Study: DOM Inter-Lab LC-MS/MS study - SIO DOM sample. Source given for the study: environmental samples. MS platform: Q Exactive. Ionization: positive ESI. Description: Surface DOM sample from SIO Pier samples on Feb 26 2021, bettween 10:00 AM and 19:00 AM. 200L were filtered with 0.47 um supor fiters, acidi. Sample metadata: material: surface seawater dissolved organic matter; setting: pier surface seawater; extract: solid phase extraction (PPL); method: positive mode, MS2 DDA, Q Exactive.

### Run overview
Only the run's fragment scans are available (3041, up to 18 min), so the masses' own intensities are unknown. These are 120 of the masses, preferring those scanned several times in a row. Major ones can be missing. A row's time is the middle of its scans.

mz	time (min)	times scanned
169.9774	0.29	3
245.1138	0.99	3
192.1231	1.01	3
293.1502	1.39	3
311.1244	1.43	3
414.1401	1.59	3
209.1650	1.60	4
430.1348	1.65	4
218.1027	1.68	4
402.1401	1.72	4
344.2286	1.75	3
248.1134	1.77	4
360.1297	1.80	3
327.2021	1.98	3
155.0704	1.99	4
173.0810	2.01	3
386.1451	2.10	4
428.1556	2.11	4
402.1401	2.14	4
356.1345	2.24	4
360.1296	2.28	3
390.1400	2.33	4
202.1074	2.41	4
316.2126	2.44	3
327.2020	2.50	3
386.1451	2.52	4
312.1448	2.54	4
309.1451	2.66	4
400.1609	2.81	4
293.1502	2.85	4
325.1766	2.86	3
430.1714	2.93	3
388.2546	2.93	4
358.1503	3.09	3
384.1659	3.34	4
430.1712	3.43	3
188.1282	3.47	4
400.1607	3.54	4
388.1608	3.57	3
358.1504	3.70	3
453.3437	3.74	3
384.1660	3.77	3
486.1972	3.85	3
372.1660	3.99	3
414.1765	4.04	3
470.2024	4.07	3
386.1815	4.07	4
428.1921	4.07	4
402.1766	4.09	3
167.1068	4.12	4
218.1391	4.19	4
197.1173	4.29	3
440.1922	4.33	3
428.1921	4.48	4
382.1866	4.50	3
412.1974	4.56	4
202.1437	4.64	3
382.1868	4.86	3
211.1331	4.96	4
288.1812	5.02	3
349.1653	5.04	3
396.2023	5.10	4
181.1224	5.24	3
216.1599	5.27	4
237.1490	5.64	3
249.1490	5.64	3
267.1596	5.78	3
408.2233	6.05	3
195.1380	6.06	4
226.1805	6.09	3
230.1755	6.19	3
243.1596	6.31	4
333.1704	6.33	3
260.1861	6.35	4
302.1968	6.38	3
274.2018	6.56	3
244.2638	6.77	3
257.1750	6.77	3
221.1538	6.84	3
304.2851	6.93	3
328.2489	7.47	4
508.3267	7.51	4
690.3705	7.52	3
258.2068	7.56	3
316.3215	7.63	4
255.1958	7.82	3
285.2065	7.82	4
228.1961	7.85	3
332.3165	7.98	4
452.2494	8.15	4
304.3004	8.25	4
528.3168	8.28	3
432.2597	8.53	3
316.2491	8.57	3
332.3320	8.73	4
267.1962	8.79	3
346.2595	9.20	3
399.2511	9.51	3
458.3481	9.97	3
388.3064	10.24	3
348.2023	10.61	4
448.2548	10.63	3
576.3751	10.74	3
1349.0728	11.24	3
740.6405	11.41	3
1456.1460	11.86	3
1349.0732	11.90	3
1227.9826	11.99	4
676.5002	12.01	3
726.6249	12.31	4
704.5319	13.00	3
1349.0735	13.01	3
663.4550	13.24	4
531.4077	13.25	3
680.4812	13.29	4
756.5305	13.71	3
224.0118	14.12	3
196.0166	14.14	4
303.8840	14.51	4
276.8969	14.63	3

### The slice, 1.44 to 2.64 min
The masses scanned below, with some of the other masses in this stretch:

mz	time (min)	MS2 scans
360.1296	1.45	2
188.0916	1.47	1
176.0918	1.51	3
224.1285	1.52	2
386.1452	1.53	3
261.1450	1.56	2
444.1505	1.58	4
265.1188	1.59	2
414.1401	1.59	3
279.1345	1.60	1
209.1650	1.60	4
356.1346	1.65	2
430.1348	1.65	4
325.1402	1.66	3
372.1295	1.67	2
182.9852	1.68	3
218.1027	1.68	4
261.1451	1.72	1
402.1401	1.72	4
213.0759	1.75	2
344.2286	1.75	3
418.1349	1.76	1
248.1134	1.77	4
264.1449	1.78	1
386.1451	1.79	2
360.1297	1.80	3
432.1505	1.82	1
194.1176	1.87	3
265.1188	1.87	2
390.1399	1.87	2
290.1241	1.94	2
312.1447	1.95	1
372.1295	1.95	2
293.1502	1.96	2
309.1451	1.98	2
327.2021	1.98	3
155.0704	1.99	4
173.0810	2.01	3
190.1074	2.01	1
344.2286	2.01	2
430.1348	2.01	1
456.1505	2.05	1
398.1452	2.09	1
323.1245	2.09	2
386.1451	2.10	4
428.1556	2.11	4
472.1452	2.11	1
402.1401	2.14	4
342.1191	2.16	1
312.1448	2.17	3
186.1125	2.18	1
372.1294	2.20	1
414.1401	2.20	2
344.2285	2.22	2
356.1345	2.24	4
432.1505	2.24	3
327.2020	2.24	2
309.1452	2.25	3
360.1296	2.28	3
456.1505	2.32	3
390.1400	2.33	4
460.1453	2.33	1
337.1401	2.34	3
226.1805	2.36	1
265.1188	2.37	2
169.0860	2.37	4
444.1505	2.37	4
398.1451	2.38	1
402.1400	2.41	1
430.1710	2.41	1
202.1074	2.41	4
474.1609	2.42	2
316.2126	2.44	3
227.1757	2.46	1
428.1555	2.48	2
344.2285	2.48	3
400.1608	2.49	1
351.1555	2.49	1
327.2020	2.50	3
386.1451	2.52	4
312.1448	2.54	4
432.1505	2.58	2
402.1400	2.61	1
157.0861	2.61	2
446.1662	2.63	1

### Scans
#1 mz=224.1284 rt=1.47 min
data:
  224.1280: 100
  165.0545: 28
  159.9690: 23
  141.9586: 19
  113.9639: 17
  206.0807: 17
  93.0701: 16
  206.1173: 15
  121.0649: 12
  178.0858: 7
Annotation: Mass differences fit H2O to 206.1173, C2H6O to 178.0858, C3H9N to 165.0545. Fragments: 206.1173 C12H16NO2+, 165.0545 C9H9O3+, 121.0649 C8H9O+, 93.0701 C7H9+. Composition C12H18NO3+; not identified further.

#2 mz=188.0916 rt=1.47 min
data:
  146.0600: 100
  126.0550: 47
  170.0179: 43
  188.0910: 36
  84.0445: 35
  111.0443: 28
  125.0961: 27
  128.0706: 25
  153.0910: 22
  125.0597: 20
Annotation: Mass differences fit C2H4O2 to 128.0706. Best ion formula, uncertain: C8H14NO4+.

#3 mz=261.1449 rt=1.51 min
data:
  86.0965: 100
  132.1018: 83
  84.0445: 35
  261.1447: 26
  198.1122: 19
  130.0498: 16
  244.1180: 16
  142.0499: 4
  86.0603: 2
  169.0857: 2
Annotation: Mass differences fit NH3 to 244.1180, C5H7NO3 to 132.1018. Tentatively 2-[[(4S)-4-amino-4-carboxybutanoyl]amino]hexanoic acid, CCCCC(NC(=O)CCC(N)C(=O)O)C(=O)O or a related isomer (C11H20N2O5, [M+H]+). Likely class: Carboxylic acids and derivatives.

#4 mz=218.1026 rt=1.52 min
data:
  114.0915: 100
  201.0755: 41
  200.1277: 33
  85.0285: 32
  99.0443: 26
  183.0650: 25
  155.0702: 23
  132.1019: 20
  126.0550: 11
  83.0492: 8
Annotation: Composition C9H16NO5+; not identified further.

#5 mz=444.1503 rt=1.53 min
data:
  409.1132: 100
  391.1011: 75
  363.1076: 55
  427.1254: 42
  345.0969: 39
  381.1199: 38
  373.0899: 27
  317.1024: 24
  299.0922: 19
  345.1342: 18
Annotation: Mass differences fit H2O + NH3 to 409.1132. Likely formula C19H22O11 ([M+NH4]+, ion C19H26NO11+).

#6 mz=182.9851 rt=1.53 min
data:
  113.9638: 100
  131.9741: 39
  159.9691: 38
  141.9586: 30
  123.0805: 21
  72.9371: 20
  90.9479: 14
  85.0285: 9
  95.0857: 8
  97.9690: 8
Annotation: Reads as inorganic or metal-containing ion. A better scan would help confirm this.

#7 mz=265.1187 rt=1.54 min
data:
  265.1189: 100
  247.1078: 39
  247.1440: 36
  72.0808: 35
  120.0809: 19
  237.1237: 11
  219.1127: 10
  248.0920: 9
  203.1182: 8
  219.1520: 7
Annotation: Mass differences fit NH3 to 248.0920, H2O to 247.1078, CO to 237.1237, CH2O2 to 219.1127. Best ion formula, uncertain: C13H17N2O4+.

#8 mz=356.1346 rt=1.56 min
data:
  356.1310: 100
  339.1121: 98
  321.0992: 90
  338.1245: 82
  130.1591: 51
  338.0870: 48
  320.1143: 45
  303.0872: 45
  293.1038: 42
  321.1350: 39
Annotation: Mass differences fit H2O to 338.1245. By mass alone: 130.1591 C8H20N+. Formula: undetermined. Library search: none.

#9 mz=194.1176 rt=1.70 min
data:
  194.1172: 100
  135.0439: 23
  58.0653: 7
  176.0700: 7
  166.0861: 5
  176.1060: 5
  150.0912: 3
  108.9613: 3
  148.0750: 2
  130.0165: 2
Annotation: Mass differences fit H2O to 176.1060, C2H4 to 166.0861, C2H6O to 148.0750, C3H9N to 135.0439. Assigned product ions: 166.0861 C9H12NO2+, 150.0912 C9H12NO+, 135.0439 C8H7O2+, 58.0653 C3H8N+. Likely formula C11H15NO2 ([M+H]+, ion C11H16NO2+).

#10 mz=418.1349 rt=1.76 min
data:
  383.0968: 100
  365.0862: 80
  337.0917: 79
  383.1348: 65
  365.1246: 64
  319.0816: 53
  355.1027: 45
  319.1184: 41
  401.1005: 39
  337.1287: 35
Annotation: Mass differences fit H2O + NH3 to 383.0968. Fragment formulas: 383.0968 C17H19O10+, 365.0862 C17H17O9+, 337.0917 C16H17O8+. Best ion formula, uncertain: C17H24NO11+.

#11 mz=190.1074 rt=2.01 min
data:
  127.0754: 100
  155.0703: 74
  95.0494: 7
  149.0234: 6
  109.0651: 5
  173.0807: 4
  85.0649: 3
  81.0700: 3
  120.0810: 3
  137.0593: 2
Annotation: Fragments: 155.0703 C8H11O3+, 127.0754 C7H11O2+. Composition C8H16NO4+; not identified further.

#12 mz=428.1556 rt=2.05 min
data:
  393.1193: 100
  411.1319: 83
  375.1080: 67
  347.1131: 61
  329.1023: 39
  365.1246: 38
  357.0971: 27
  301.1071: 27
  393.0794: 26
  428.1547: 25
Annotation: Likely formula C19H22O10 ([M+NH4]+, ion C19H26NO10+).

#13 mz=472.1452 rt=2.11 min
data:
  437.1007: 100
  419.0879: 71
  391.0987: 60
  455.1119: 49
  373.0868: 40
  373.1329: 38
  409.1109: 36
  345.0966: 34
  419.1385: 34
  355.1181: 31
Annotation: Likely formula C20H22O12 ([M+NH4]+, ion C20H26NO12+).

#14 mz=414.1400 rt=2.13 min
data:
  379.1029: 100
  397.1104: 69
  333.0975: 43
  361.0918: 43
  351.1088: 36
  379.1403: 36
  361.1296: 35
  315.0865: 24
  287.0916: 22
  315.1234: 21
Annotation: Mass differences fit H2O + NH3 to 379.1029. Assigned product ions: 379.1029 C18H19O9+, 361.0918 C18H17O8+, 351.1088 C17H19O8+, 333.0975 C17H17O7+, 315.0865 C17H15O6+, 287.0916 C16H15O5+. Likely formula C18H20O10 ([M+NH4]+, ion C18H24NO10+).

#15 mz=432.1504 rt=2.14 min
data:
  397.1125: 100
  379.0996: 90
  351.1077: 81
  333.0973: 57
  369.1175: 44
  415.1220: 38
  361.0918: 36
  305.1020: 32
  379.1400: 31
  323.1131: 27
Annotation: Mass differences fit H2O + NH3 to 397.1125. Fragments: 397.1125 C18H21O10+, 369.1175 C17H21O9+, 351.1077 C17H19O8+, 333.0973 C17H17O7+. Likely formula C18H22O11 ([M+NH4]+, ion C18H26NO11+).

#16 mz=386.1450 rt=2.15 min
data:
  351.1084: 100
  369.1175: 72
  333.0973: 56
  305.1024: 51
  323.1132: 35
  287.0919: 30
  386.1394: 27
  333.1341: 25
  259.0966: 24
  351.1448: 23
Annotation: Composition C17H24NO9+; not identified further.

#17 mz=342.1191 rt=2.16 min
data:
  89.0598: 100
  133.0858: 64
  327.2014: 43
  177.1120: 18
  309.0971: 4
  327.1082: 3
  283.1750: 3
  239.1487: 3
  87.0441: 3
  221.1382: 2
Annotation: Composition C15H20NO8+; not identified further. This ion alone may not settle the call.

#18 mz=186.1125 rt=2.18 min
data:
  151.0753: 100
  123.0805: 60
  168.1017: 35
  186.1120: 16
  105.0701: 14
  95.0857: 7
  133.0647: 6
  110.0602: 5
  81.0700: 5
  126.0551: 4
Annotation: Assigned product ions: 168.1017 C9H14NO2+, 151.0753 C9H11O2+, 105.0701 C8H9+. Composition C9H16NO3+; not identified further.

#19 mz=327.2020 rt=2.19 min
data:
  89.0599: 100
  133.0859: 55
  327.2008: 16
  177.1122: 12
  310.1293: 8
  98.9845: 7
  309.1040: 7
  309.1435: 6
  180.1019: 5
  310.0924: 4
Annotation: Fragment formulas: 177.1122 C8H17O4+, 133.0859 C6H13O3+, 89.0599 C4H9O2+. Tentatively heptaethylene glycol, OCCOCCOCCOCCOCCOCCOCCO or a related isomer (C14H30O8, [M+H]+).
Chance of each structure for C14H30O8 [M+H]+: heptaethylene glycol, OCCOCCOCCOCCOCCOCCOCCO, p=0.11 | other, p=0.89

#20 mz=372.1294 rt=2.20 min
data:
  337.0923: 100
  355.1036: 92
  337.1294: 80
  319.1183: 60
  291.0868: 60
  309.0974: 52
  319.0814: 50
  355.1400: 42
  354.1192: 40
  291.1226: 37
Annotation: Composition C16H22NO9+; not identified further.

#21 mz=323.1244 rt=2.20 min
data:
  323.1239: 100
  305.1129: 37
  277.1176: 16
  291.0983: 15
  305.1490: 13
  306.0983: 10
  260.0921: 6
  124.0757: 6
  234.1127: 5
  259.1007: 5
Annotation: Peaks explained: 306.0983 C15H16NO6+, 305.1129 C15H17N2O5+, 291.0983 C14H15N2O5+, 277.1176 C14H17N2O4+. Composition C15H19N2O6+; not identified further.

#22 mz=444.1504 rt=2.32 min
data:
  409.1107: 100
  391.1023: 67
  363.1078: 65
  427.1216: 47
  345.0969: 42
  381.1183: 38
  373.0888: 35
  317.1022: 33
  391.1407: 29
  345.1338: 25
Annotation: Assigned product ions: 391.1023 C19H19O9+, 363.1078 C18H19O8+, 345.0969 C18H17O7+. Likely formula C19H22O11 ([M+NH4]+, ion C19H26NO11+).

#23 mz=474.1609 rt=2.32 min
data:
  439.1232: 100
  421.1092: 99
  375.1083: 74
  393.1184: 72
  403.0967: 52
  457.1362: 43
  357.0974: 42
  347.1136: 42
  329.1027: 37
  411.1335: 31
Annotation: Mass differences fit H2O + NH3 to 439.1232. Likely formula C20H24O12 ([M+NH4]+, ion C20H28NO12+).

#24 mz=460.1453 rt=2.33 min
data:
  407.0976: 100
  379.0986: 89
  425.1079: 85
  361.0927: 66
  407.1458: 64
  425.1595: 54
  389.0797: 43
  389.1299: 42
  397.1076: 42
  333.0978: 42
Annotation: Mass differences fit H2O + NH3 to 425.1079. Formula: undetermined. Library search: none.

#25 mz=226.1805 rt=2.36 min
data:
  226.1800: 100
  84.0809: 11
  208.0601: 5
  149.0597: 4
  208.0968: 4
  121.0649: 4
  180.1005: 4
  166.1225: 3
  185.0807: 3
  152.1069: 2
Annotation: Best ion formula, uncertain: C13H24NO2+.

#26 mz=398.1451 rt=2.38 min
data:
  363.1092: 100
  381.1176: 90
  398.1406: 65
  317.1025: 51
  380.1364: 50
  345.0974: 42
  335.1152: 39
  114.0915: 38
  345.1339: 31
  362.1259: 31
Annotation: Mass differences fit NH3 to 381.1176. By mass alone: 114.0915 C6H12NO+. Formula: undetermined. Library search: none.

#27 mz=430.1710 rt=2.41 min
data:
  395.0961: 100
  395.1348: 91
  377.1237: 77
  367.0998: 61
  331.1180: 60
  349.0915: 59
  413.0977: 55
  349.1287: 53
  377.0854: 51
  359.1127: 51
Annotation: Composition C19H28NO10+; not identified further.

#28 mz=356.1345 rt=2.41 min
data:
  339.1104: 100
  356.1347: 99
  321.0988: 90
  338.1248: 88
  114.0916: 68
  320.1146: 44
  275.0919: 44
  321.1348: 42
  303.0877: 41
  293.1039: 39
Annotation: Composition C16H22NO8+; not identified further.

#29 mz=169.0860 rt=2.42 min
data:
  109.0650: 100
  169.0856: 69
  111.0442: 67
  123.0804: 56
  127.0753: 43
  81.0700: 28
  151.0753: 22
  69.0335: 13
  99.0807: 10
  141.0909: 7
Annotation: Fragments: 151.0753 C9H11O2+, 127.0753 C7H11O2+, 111.0442 C6H7O2+, 109.0650 C7H9O+, 81.0700 C6H9+, 69.0335 C4H5O+. Level 3: related to the [M+H-H2O]+ ion of 3-hydroxy-4,6-nonadienoic acid, CCC=CC=CC(O)CC(=O)O, with +O (+15.9949 Da). Ion formula C9H13O3+. Treat the relationship as a lead only.

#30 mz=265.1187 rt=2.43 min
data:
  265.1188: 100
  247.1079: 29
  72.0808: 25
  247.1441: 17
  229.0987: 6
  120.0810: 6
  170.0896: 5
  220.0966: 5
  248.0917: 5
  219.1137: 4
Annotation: Mass differences fit NH3 to 248.0917, H2O to 247.1079, CH3NO to 220.0966, CH2O2 to 219.1137. Fragments: 247.1079 C13H15N2O3+, 220.0966 C12H14NO3+, 120.0810 C8H10N+, 72.0808 C4H10N+. Best ion formula, uncertain: C13H17N2O4+.

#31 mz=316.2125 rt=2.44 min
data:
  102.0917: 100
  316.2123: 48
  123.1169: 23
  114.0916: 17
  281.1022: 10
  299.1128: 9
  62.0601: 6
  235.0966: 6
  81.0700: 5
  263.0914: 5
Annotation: Likely formula C16H29NO5 ([M+H]+, ion C16H30NO5+).

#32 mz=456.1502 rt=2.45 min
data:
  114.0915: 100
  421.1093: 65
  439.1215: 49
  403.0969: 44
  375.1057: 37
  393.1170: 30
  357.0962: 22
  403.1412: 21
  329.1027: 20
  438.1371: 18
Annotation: Peaks explained: 393.1170 C19H21O9+, 357.0962 C19H17O7+, 329.1027 C18H17O6+. Composition C20H26NO11+; not identified further.

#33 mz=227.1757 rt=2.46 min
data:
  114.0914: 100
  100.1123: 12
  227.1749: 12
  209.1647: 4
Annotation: Fragments: 114.0914 C6H12NO+, 100.1123 C6H14N+. Composition C12H23N2O2+; not identified further.

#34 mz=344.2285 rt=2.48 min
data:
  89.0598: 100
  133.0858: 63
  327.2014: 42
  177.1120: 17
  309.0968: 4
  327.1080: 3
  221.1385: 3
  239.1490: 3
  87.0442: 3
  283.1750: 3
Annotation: Mass differences fit NH3 to 327.2014. [M+NH4]+ of C14H30O8; best candidate, uncertain: heptaethylene glycol, OCCOCCOCCOCCOCCOCCOCCO. Likely class: Organooxygen compounds.
Chance of each structure for C14H30O8 [M+NH4]+: heptaethylene glycol, OCCOCCOCCOCCOCCOCCOCCO, p=0.64 | other, p=0.36

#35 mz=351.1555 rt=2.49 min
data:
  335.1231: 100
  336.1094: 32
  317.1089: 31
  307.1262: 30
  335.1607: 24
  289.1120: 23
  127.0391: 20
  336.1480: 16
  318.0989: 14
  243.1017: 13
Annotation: By mass alone: 127.0391 C6H7O3+. Formula: undetermined. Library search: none.

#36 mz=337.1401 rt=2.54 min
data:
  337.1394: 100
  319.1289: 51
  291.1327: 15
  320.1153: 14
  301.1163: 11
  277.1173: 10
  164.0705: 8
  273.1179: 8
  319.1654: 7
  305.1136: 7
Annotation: Mass differences fit H2O to 319.1289, CH4O to 305.1136, C2H4O2 to 277.1173. Best ion formula, uncertain: C16H21N2O6+.

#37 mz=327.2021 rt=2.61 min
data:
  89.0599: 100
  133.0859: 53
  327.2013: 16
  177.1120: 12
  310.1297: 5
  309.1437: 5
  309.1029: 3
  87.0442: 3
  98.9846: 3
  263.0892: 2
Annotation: Comes out with scan 34, and the two masses fit one molecule, C14H30O8, as [M+NH4]+ there and [M+H]+ here. [M+H]+ of C14H30O8; probably heptaethylene glycol, OCCOCCOCCOCCOCCOCCOCCO or a near isomer.
Chance of each structure for C14H30O8 [M+H]+: heptaethylene glycol, OCCOCCOCCOCCOCCOCCOCCO, p=0.11 | other, p=0.89

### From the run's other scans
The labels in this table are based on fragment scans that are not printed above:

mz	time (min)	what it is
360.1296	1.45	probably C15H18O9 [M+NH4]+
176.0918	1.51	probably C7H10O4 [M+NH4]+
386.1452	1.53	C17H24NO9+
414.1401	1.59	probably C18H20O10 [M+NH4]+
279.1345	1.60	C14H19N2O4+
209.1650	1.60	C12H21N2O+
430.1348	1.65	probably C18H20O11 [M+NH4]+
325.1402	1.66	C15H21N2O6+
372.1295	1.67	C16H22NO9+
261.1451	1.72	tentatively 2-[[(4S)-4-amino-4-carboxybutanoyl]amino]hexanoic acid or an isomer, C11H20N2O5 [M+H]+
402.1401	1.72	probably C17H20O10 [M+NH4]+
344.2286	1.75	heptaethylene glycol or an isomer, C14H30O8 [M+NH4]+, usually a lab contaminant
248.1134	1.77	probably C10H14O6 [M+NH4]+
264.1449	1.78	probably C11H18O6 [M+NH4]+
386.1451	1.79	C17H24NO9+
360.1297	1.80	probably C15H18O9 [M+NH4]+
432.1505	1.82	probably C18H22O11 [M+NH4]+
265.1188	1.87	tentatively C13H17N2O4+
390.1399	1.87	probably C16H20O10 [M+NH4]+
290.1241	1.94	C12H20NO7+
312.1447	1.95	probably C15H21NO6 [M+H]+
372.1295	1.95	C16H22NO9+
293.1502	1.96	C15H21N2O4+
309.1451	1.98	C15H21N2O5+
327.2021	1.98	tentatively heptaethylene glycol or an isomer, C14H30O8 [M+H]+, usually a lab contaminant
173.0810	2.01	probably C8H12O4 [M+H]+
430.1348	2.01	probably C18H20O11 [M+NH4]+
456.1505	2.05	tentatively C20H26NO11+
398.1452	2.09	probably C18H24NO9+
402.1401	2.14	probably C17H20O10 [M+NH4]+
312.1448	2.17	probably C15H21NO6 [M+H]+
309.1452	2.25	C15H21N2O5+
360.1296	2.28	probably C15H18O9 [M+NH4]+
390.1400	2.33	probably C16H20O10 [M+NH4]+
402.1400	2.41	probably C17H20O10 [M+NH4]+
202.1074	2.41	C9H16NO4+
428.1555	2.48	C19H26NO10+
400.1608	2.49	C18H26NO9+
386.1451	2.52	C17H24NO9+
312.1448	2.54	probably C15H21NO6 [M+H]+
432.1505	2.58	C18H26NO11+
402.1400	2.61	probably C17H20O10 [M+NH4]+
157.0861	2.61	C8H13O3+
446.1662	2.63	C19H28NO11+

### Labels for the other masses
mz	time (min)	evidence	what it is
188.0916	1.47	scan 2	tentatively C8H14NO4+
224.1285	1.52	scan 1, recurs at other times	probably C12H18NO3+ (perhaps background, or a peak's tail)
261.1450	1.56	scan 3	tentatively 2-[[(4S)-4-amino-4-carboxybutanoyl]amino]hexanoic acid or an isomer, C11H20N2O5 [M+H]+
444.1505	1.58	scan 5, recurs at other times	probably C19H22O11 [M+NH4]+ (perhaps background, or a peak's tail)
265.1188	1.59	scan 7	tentatively C13H17N2O4+
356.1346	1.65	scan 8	unknown
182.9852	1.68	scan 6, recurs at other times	probably an inorganic or metal-containing ion (perhaps background, or a peak's tail)
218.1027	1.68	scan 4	C9H16NO5+
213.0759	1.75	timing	probably [M+H-H2O]+ of the molecule that gives 248.1134 (C10H14O6)
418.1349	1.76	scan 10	tentatively C17H24NO11+
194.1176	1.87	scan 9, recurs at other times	probably C11H15NO2 [M+H]+ (perhaps background, or a peak's tail)
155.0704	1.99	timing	probably [M+H-H2O]+ of the molecule that gives 173.0810 (C8H12O4)
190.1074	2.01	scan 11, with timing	probably [M+NH4]+ of the molecule that gives 173.0810 (C8H12O4)
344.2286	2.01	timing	probably [M+NH4]+ of the molecule that gives 327.2021 (tentatively heptaethylene glycol or an isomer), usually a lab contaminant
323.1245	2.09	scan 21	C15H19N2O6+
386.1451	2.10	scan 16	C17H24NO9+
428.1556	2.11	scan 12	probably C19H22O10 [M+NH4]+
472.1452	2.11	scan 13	probably C20H22O12 [M+NH4]+
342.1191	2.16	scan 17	probably C15H20NO8+
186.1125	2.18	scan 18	C9H16NO3+
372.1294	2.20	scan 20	C16H22NO9+
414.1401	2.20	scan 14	probably C18H20O10 [M+NH4]+
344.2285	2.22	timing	probably [M+NH4]+ of the molecule that gives 327.2020 (tentatively heptaethylene glycol or an isomer), usually a lab contaminant
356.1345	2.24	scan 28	probably C16H22NO8+
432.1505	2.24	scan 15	probably C18H22O11 [M+NH4]+
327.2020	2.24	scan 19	tentatively heptaethylene glycol or an isomer, C14H30O8 [M+H]+, usually a lab contaminant
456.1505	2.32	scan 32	probably C20H26NO11+
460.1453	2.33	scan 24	unknown
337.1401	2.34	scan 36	tentatively C16H21N2O6+
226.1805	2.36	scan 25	tentatively C13H24NO2+
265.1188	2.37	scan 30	tentatively C13H17N2O4+
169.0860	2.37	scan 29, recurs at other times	C9H13O3+ (perhaps background, or a peak's tail)
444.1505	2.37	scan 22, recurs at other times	probably C19H22O11 [M+NH4]+ (perhaps background, or a peak's tail)
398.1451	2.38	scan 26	unknown
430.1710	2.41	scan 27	C19H28NO10+
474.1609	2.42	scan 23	probably C20H24O12 [M+NH4]+
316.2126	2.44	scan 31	probably C16H29NO5 [M+H]+
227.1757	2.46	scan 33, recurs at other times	C12H23N2O2+ (perhaps background, or a peak's tail)
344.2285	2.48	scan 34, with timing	probably [M+NH4]+ of the molecule that gives 327.2020 (likely heptaethylene glycol or an isomer), usually a lab contaminant
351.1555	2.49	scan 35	unknown
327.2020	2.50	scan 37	likely heptaethylene glycol or an isomer, C14H30O8 [M+H]+, usually a lab contaminant

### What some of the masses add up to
- At 1.77 min, 2 masses probably come from one molecule, C10H14O6: 248.1134 [M+NH4]+ and 213.0759 [M+H-H2O]+.
- At 1.98 min, 2 masses probably come from one molecule, tentatively heptaethylene glycol or an isomer (C14H30O8), usually a lab contaminant: 327.2021 [M+H]+ and 344.2286 [M+NH4]+.
- At 2.01 min, 3 masses probably come from one molecule, C8H12O4: 173.0810 [M+H]+, 190.1074 [M+NH4]+ and 155.0704 [M+H-H2O]+.
- At 2.24 min, 2 masses probably come from one molecule, tentatively heptaethylene glycol or an isomer (C14H30O8), usually a lab contaminant: 327.2020 [M+H]+ and 344.2285 [M+NH4]+.
- At 2.50 min, 2 masses probably come from one molecule, likely heptaethylene glycol or an isomer (C14H30O8), usually a lab contaminant: 327.2020 [M+H]+ and 344.2285 [M+NH4]+.